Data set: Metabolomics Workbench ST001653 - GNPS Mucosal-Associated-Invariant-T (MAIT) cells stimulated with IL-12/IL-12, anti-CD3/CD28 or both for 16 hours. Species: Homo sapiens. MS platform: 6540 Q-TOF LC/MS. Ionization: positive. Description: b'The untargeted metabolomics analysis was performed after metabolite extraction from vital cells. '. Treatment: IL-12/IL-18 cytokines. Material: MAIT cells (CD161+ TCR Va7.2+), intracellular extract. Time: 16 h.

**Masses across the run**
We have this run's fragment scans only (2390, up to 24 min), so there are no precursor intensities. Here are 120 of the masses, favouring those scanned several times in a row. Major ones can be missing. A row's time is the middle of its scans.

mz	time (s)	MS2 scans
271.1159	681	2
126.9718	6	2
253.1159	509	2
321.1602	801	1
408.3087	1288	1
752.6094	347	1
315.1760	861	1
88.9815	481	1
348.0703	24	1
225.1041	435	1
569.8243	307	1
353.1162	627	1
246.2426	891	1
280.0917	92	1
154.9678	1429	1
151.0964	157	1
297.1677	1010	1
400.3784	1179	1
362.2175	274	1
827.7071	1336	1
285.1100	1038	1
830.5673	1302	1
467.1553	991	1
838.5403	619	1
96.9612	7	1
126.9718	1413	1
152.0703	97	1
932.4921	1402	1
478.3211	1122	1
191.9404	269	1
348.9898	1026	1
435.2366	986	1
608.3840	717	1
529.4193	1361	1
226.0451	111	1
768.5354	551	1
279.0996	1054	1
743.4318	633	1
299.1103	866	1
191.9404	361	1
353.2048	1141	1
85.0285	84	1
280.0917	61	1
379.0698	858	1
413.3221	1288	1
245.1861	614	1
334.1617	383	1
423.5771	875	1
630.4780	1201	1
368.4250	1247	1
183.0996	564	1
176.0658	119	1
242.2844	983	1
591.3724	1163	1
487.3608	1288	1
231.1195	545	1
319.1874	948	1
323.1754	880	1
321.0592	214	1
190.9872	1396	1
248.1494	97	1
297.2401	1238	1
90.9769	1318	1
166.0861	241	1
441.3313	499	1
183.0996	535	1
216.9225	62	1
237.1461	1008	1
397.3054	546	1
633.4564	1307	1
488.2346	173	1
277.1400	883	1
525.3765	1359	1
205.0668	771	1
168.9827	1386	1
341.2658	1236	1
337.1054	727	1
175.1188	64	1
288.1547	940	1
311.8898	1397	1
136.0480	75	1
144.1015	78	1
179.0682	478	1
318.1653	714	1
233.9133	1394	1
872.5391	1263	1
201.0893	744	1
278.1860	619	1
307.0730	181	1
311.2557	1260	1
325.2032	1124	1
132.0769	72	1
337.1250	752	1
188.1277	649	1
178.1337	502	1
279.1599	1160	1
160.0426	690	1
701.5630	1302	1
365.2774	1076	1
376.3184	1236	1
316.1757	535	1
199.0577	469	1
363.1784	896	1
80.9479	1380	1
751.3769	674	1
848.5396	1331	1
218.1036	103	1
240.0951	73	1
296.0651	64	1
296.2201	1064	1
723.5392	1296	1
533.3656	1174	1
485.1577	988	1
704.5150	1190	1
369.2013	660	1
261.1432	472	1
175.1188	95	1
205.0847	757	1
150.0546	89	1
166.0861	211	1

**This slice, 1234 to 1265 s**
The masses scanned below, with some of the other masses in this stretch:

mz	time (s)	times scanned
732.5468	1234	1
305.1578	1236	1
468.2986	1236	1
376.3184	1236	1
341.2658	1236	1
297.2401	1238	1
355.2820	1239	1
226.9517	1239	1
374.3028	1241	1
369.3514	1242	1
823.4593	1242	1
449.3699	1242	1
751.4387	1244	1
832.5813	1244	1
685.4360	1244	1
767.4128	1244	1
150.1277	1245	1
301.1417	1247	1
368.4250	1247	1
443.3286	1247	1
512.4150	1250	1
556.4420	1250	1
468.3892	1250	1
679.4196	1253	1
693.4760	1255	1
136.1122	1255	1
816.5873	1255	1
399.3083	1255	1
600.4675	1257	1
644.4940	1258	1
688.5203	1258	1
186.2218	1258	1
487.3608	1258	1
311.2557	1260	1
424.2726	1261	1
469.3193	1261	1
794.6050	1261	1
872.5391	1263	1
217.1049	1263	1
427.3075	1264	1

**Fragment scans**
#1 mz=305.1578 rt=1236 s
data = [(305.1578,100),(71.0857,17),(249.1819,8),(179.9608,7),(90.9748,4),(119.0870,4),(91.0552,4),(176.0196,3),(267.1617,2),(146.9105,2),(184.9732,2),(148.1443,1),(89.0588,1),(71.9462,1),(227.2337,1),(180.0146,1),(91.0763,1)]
Low-mass fragments fit 148.1443 C6H18N3O+, 89.0588 C4H9O2+, 71.0857 C5H11+.

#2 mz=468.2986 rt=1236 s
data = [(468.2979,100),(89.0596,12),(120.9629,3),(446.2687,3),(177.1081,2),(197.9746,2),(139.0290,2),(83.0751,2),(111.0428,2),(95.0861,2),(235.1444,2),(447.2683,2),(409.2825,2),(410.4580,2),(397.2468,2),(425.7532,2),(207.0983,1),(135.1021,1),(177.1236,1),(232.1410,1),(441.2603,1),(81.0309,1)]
Low-mass fragments fit 135.1021 C6H15O3+, 95.0861 C7H11+, 89.0596 C4H9O2+. Often a marker: 89.0596 (polyethylene glycol unit); isomers are possible.

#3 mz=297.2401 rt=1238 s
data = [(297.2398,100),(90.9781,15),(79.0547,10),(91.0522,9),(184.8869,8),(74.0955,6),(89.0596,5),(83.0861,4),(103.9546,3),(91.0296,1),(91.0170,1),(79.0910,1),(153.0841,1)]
Low-mass fragments fit 89.0596 C4H9O2+, 83.0861 C6H11+, 79.0547 C6H7+, 74.0955 C4H12N+. Often a marker: 89.0596 (polyethylene glycol unit); isomers are possible.

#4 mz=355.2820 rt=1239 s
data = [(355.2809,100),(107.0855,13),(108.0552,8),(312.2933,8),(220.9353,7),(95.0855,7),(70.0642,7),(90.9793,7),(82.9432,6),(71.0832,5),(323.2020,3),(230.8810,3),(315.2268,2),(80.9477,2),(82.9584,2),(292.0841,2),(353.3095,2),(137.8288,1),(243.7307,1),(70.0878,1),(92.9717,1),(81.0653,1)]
Low-mass fragments fit 108.0552 C5H6N3+, 107.0855 C8H11+, 95.0855 C7H11+, 70.0642 C4H8N+. Often a marker: 70.0642 (proline immonium); isomers are possible.

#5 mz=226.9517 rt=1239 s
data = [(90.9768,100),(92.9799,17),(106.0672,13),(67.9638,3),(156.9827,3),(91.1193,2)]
Likely salt cluster ion. Confidence 0.65.

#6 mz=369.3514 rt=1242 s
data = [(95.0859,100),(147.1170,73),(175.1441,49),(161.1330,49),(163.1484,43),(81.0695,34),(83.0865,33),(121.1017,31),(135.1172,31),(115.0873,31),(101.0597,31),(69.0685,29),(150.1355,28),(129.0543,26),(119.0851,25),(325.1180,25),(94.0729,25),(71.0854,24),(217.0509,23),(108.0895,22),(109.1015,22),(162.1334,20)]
The ion is C27H45+.

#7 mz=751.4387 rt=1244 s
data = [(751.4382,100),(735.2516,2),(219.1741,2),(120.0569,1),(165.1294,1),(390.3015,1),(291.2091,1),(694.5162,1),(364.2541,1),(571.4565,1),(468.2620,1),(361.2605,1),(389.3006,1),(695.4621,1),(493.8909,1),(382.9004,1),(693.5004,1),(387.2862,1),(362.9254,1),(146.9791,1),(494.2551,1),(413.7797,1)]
Best ion formula, uncertain: C42H64NaO10+. A better scan would help confirm this.

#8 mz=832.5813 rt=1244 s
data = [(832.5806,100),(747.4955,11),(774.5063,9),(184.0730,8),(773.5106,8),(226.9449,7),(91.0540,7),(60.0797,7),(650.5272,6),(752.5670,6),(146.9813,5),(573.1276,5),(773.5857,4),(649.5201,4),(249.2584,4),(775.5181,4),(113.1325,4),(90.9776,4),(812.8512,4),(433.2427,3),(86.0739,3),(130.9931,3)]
Best ion formula, uncertain: C46H84NNaO8P+. Confidence 0.58.
Fragment ions:
91.0540 C7H7+
113.1325 C8H17+
146.9813 C2H5NaO4P+
249.2584 C18H33+
649.5201 C43H69O4+
773.5106 C43H75NaO8P+ loss of C3H9N
774.5063 C42H74NNaO8P+ loss of C4H10
832.5806 precursor

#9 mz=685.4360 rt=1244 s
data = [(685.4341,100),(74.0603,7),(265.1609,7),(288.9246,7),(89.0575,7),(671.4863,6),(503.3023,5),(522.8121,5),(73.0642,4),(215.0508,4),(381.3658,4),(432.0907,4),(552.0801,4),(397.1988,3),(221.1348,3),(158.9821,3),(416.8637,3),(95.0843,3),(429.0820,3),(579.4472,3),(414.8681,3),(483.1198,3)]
Best ion formula, uncertain: C42H63NaO4P+. This ion alone may not settle the call.

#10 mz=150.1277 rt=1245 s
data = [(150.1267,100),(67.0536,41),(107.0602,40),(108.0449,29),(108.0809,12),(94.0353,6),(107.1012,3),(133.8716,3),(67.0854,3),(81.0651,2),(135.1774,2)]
The ion is C10H16N+.

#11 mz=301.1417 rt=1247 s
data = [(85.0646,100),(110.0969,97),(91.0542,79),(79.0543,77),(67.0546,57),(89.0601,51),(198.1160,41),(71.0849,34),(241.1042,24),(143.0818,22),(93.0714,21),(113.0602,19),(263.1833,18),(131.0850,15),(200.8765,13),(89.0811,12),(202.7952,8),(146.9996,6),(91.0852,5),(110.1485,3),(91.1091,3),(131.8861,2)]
Best ion formula, uncertain: C16H22NaO4+. A better scan would help confirm this. Confidence 0.76.
Chance of each structure for C16H22O4 [M+Na]+:
diethyl 2-(1-phenylpropyl)propanedioate, CCOC(=O)C(C(=O)OCC)C(CC)c1ccccc1 (0.14)
not listed (0.86)
Fragment ions:
67.0546 C5H7+
71.0849 C5H11+
79.0543 C6H7+
85.0646 C5H9O+
91.0542 C7H7+
113.0602 C6H9O2+ loss of C10H13NaO2
131.0850 C10H11+ loss of C6H11NaO4

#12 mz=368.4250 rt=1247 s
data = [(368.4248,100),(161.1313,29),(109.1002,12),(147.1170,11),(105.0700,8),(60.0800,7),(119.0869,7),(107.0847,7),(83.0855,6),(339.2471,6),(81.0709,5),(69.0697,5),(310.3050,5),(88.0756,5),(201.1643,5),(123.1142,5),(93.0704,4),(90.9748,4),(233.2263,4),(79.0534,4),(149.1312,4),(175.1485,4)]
Best ion formula, uncertain: C25H54N+. A better scan would help confirm this.

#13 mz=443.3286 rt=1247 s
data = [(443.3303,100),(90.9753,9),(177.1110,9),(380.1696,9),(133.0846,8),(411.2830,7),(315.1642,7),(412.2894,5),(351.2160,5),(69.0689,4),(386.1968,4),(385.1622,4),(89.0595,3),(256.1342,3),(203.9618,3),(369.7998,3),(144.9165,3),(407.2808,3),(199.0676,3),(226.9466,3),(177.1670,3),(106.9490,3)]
Low-mass fragments fit 89.0595 C4H9O2+, 69.0689 C5H9+. Often a marker: 89.0595 (polyethylene glycol unit); isomers are possible.

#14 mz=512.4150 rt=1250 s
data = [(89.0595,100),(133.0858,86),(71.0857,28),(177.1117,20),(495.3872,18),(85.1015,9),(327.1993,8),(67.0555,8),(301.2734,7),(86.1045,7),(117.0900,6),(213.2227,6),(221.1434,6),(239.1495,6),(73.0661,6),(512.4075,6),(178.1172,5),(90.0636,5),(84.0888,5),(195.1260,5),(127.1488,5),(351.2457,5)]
[M+NH4]+ of C26H54O8; a weak lead is Dodecylheptaglycol, CCCCCCCCCCCCOCCOCCOCCOCCOCCOCCOCCO or something close to it. Confidence 0.59. Likely class: Organooxygen compounds.
Fragment ions:
71.0857 C5H11+
85.1015 C6H13+
89.0595 C4H9O2+
117.0900 C6H13O2+
127.1488 C9H19+
133.0858 C6H13O3+
177.1117 C8H17O4+
239.1495 C10H23O6+
327.1993 C14H31O8+ loss of C12H27N
495.3872 C26H55O8+ loss of NH3

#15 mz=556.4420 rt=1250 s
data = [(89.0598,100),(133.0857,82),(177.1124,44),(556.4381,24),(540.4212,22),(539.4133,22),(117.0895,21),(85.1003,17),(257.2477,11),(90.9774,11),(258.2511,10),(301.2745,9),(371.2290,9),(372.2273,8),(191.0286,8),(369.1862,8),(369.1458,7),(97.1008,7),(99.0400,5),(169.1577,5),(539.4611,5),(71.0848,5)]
[M+NH4]+ of C28H58O9; a weak lead is Octaethylene glycol monododecyl ether, CCCCCCCCCCCCOCCOCCOCCOCCOCCOCCOCCOCCO or something close to it. Confidence 0.54.
Fragment ions:
71.0848 C5H11+
85.1003 C6H13+
89.0598 C4H9O2+
97.1008 C7H13+
133.0857 C6H13O3+
169.1577 C11H21O+
177.1124 C8H17O4+
257.2477 C16H33O2+
301.2745 C18H37O3+
371.2290 C16H35O9+ loss of C12H27N
539.4133 C28H59O9+ loss of NH3
556.4381 precursor

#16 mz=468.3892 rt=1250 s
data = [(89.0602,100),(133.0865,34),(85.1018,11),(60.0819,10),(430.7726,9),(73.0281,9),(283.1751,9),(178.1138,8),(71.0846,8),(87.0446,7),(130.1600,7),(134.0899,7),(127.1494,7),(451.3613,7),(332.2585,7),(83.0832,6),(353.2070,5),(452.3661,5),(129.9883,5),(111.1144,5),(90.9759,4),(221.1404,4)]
Best ion formula, uncertain: C24H54NO7+. Confidence 0.73.
Chance of each structure for C24H50O7 [M+NH4]+:
Hexaethylene glycol monododecyl ether, CCCCCCCCCCCCOCCOCCOCCOCCOCCOCCO (0.20)
not listed (0.80)
Fragment ions:
71.0846 C5H11+
73.0281 C3H5O2+
85.1018 C6H13+
87.0446 C4H7O2+
283.1751 C12H27O7+ loss of C12H27N
451.3613 C24H51O7+ loss of NH3

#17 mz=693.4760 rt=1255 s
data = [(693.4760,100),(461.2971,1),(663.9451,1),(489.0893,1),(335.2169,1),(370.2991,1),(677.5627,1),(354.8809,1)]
The ion is C34H70NaO12+. This ion alone may not settle the call.

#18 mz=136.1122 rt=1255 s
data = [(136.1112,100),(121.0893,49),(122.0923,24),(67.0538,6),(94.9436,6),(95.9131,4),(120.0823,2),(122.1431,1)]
The ion is C9H14N+. A better scan would help confirm this. Confidence 0.98.
Chance of each structure:
Trimethylphenylammonium, C[N+](C)(C)c1ccccc1 as [M]+ (0.26)
N,N,4-trimethylaniline, Cc1ccc(N(C)C)cc1 as [M+H]+ (0.04)
not listed (0.70)
Fragment ions:
67.0538 C5H7+ loss of C4H7N
121.0893 C8H11N+•
136.1112 precursor

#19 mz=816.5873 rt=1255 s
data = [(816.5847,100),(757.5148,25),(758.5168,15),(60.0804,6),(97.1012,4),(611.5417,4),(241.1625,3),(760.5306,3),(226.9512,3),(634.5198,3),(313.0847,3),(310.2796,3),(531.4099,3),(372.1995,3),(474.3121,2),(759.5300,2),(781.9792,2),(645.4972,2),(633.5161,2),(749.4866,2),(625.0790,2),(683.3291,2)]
Best ion formula, uncertain: C46H84NNaO7P+. Confidence 0.60. Likely class: Glycerophospholipids.
Fragment ions:
60.0804 C3H10N+
97.1012 C7H13+
757.5148 C43H75NaO7P+ loss of C3H9N
759.5300 C43H77NaO7P+ loss of C3H7N
816.5847 precursor

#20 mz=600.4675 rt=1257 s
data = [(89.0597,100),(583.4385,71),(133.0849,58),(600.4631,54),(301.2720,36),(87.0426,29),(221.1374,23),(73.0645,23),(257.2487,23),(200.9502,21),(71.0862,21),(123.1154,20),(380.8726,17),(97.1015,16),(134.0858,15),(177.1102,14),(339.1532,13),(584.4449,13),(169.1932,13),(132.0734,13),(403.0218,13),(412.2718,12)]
Low-mass fragments fit 97.1015 C7H13+, 89.0597 C4H9O2+, 71.0862 C5H11+. Often a marker: 89.0597 (polyethylene glycol unit); isomers are possible. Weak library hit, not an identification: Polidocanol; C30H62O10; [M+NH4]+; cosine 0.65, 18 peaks.

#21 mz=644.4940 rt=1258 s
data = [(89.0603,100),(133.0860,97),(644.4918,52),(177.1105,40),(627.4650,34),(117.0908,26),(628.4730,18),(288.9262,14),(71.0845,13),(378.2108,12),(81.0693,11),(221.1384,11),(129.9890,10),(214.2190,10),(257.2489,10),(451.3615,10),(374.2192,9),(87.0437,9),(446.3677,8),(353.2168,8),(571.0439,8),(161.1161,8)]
[M+NH4]+ of C32H66O11; a weak lead is CCCCCCCCCCCCOCCOCCOCCOCCOCCOCCOCCOCCOCCOCCO or something close to it. Confidence 0.69.
Fragment ions:
71.0845 C5H11+
81.0693 C6H9+
87.0437 C4H7O2+
89.0603 C4H9O2+
117.0908 C6H13O2+
129.9890 C4H2O5+•
133.0860 C6H13O3+
221.1384 C10H21O5+
353.2168 C16H33O8+
451.3615 C24H51O7+ loss of C8H19NO4
627.4650 C32H67O11+ loss of NH3
644.4918 precursor

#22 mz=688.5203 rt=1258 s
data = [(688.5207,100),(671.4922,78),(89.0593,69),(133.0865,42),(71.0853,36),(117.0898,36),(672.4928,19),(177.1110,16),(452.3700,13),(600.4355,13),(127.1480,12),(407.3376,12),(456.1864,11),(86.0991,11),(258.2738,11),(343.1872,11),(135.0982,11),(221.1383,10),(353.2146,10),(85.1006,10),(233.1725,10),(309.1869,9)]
Ion C34H74NO12+, likely [M+NH4]+ of C34H70O12; structure open. Confidence 0.84. Likely class: Organooxygen compounds.
Chance of each structure for C34H70O12 [M+NH4]+:
CCCCCCCCCCCCOCCOCCOCCOCCOCCOCCOCCOCCOCCOCCOCCO (0.38)
CCCCCCCOCCOCCOCCOCCOCCOCCOCCOCCOCCOCCOCCOCCCCC (0.11)
CCCCCCCCCOCCOCCOCCOCCOCCOCCOCCOCCOCCOCCOCCOCCC (0.04)
not listed (0.47)
Fragment ions:
71.0853 C5H11+
85.1006 C6H13+
89.0593 C4H9O2+
127.1480 C9H19+
133.0865 C6H13O3+
177.1110 C8H17O4+
221.1383 C10H21O5+
353.2146 C16H33O8+
407.3376 C22H47O6+
671.4922 C34H71O12+ loss of NH3
688.5207 precursor

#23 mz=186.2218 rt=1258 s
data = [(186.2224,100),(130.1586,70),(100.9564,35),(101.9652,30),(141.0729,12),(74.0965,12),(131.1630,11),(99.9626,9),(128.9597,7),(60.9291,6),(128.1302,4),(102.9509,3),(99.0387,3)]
The ion is C12H28N+. A better scan would help confirm this.

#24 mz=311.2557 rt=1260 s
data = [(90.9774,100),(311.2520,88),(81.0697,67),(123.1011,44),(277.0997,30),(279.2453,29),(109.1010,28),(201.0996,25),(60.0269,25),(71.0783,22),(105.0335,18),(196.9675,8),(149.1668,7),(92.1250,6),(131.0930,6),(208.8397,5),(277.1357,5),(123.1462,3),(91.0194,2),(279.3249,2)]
Low-mass fragments fit 109.1010 C8H13+, 81.0697 C6H9+.

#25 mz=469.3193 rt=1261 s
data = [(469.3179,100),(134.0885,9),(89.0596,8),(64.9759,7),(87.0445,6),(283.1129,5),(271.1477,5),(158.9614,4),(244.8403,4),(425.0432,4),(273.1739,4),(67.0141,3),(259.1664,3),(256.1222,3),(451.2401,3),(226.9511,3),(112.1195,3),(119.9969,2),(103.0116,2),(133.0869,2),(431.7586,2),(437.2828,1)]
Best ion formula, uncertain: C23H49O7S+.

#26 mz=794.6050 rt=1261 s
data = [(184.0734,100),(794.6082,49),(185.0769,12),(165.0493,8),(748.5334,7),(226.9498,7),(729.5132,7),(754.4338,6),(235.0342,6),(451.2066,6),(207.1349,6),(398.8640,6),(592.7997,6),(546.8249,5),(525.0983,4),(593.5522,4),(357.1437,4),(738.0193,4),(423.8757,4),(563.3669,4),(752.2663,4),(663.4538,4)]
Probably PC O-38:5, C46H84NO7P, as [M+H]+. Confidence 0.77.
Fragment ions:
184.0734 C5H15NO4P+
794.6082 precursor

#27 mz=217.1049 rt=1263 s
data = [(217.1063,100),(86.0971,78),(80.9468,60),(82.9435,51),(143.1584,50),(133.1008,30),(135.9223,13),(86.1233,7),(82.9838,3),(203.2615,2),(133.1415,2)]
Likely inorganic or metal-containing ion. A better scan would help confirm this. Confidence 0.78.

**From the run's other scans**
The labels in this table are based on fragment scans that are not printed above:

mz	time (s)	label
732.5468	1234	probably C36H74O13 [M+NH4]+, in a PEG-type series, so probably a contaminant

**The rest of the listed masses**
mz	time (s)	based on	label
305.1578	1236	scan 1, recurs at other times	not assigned (perhaps background, or a peak's tail)
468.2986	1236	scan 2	not assigned
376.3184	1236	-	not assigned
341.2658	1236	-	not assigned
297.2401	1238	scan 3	not assigned
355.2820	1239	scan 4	not assigned
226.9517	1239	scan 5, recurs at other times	probably a salt cluster ion (perhaps background, or a peak's tail)
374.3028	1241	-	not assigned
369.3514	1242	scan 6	probably C27H45+
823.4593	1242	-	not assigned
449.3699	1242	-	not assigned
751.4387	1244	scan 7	tentatively C42H64NaO10+
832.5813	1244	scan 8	tentatively C46H84NNaO8P+
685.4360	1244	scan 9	tentatively C42H63NaO4P+
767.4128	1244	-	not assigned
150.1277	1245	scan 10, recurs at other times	probably C10H16N+ (perhaps background, or a peak's tail)
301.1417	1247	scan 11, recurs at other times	tentatively C16H22NaO4+ (perhaps background, or a peak's tail)
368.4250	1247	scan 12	tentatively C25H54N+
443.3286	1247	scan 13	not assigned
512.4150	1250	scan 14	tentatively Dodecylheptaglycol or an isomer, C26H54O8 [M+NH4]+, usually a lab contaminant
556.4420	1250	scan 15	tentatively Octaethylene glycol monododecyl ether or an isomer, C28H58O9 [M+NH4]+, usually a lab contaminant
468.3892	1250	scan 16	tentatively C24H54NO7+, in a PEG-type series, so probably a contaminant
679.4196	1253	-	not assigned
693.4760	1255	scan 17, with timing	probably [M+Na]+ of the molecule that gives 688.5203 (C34H70O12), in a PEG-type series, so probably a contaminant
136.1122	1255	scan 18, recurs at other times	probably C9H14N+ (perhaps background, or a peak's tail)
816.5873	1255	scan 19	tentatively C46H84NNaO7P+
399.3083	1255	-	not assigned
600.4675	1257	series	probably an ethoxylated polymer, one of a series with steps of C2H4O
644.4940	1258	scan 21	tentatively CCCCCCCCCCCCOCCOCCOCCOCCOCCOCCOCCOCCOCCOCCO or an isomer, C32H66O11 [M+NH4]+, usually a lab contaminant
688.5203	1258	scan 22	probably C34H70O12 [M+NH4]+, in a PEG-type series, so probably a contaminant
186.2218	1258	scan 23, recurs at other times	probably C12H28N+ (perhaps background, or a peak's tail)
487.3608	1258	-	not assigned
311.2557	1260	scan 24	not assigned
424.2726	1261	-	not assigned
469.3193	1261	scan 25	tentatively C23H49O7S+
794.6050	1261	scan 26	likely PC O-38:5, C46H84NO7P [M+H]+
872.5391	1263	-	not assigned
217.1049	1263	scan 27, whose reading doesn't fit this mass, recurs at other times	not assigned (perhaps background, or a peak's tail)
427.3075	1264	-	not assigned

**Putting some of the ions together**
- At 1258 s, 2 masses probably come from one molecule, C34H70O12, in a PEG-type series, so probably a contaminant: 688.5203 [M+NH4]+ and 693.4760 [M+Na]+.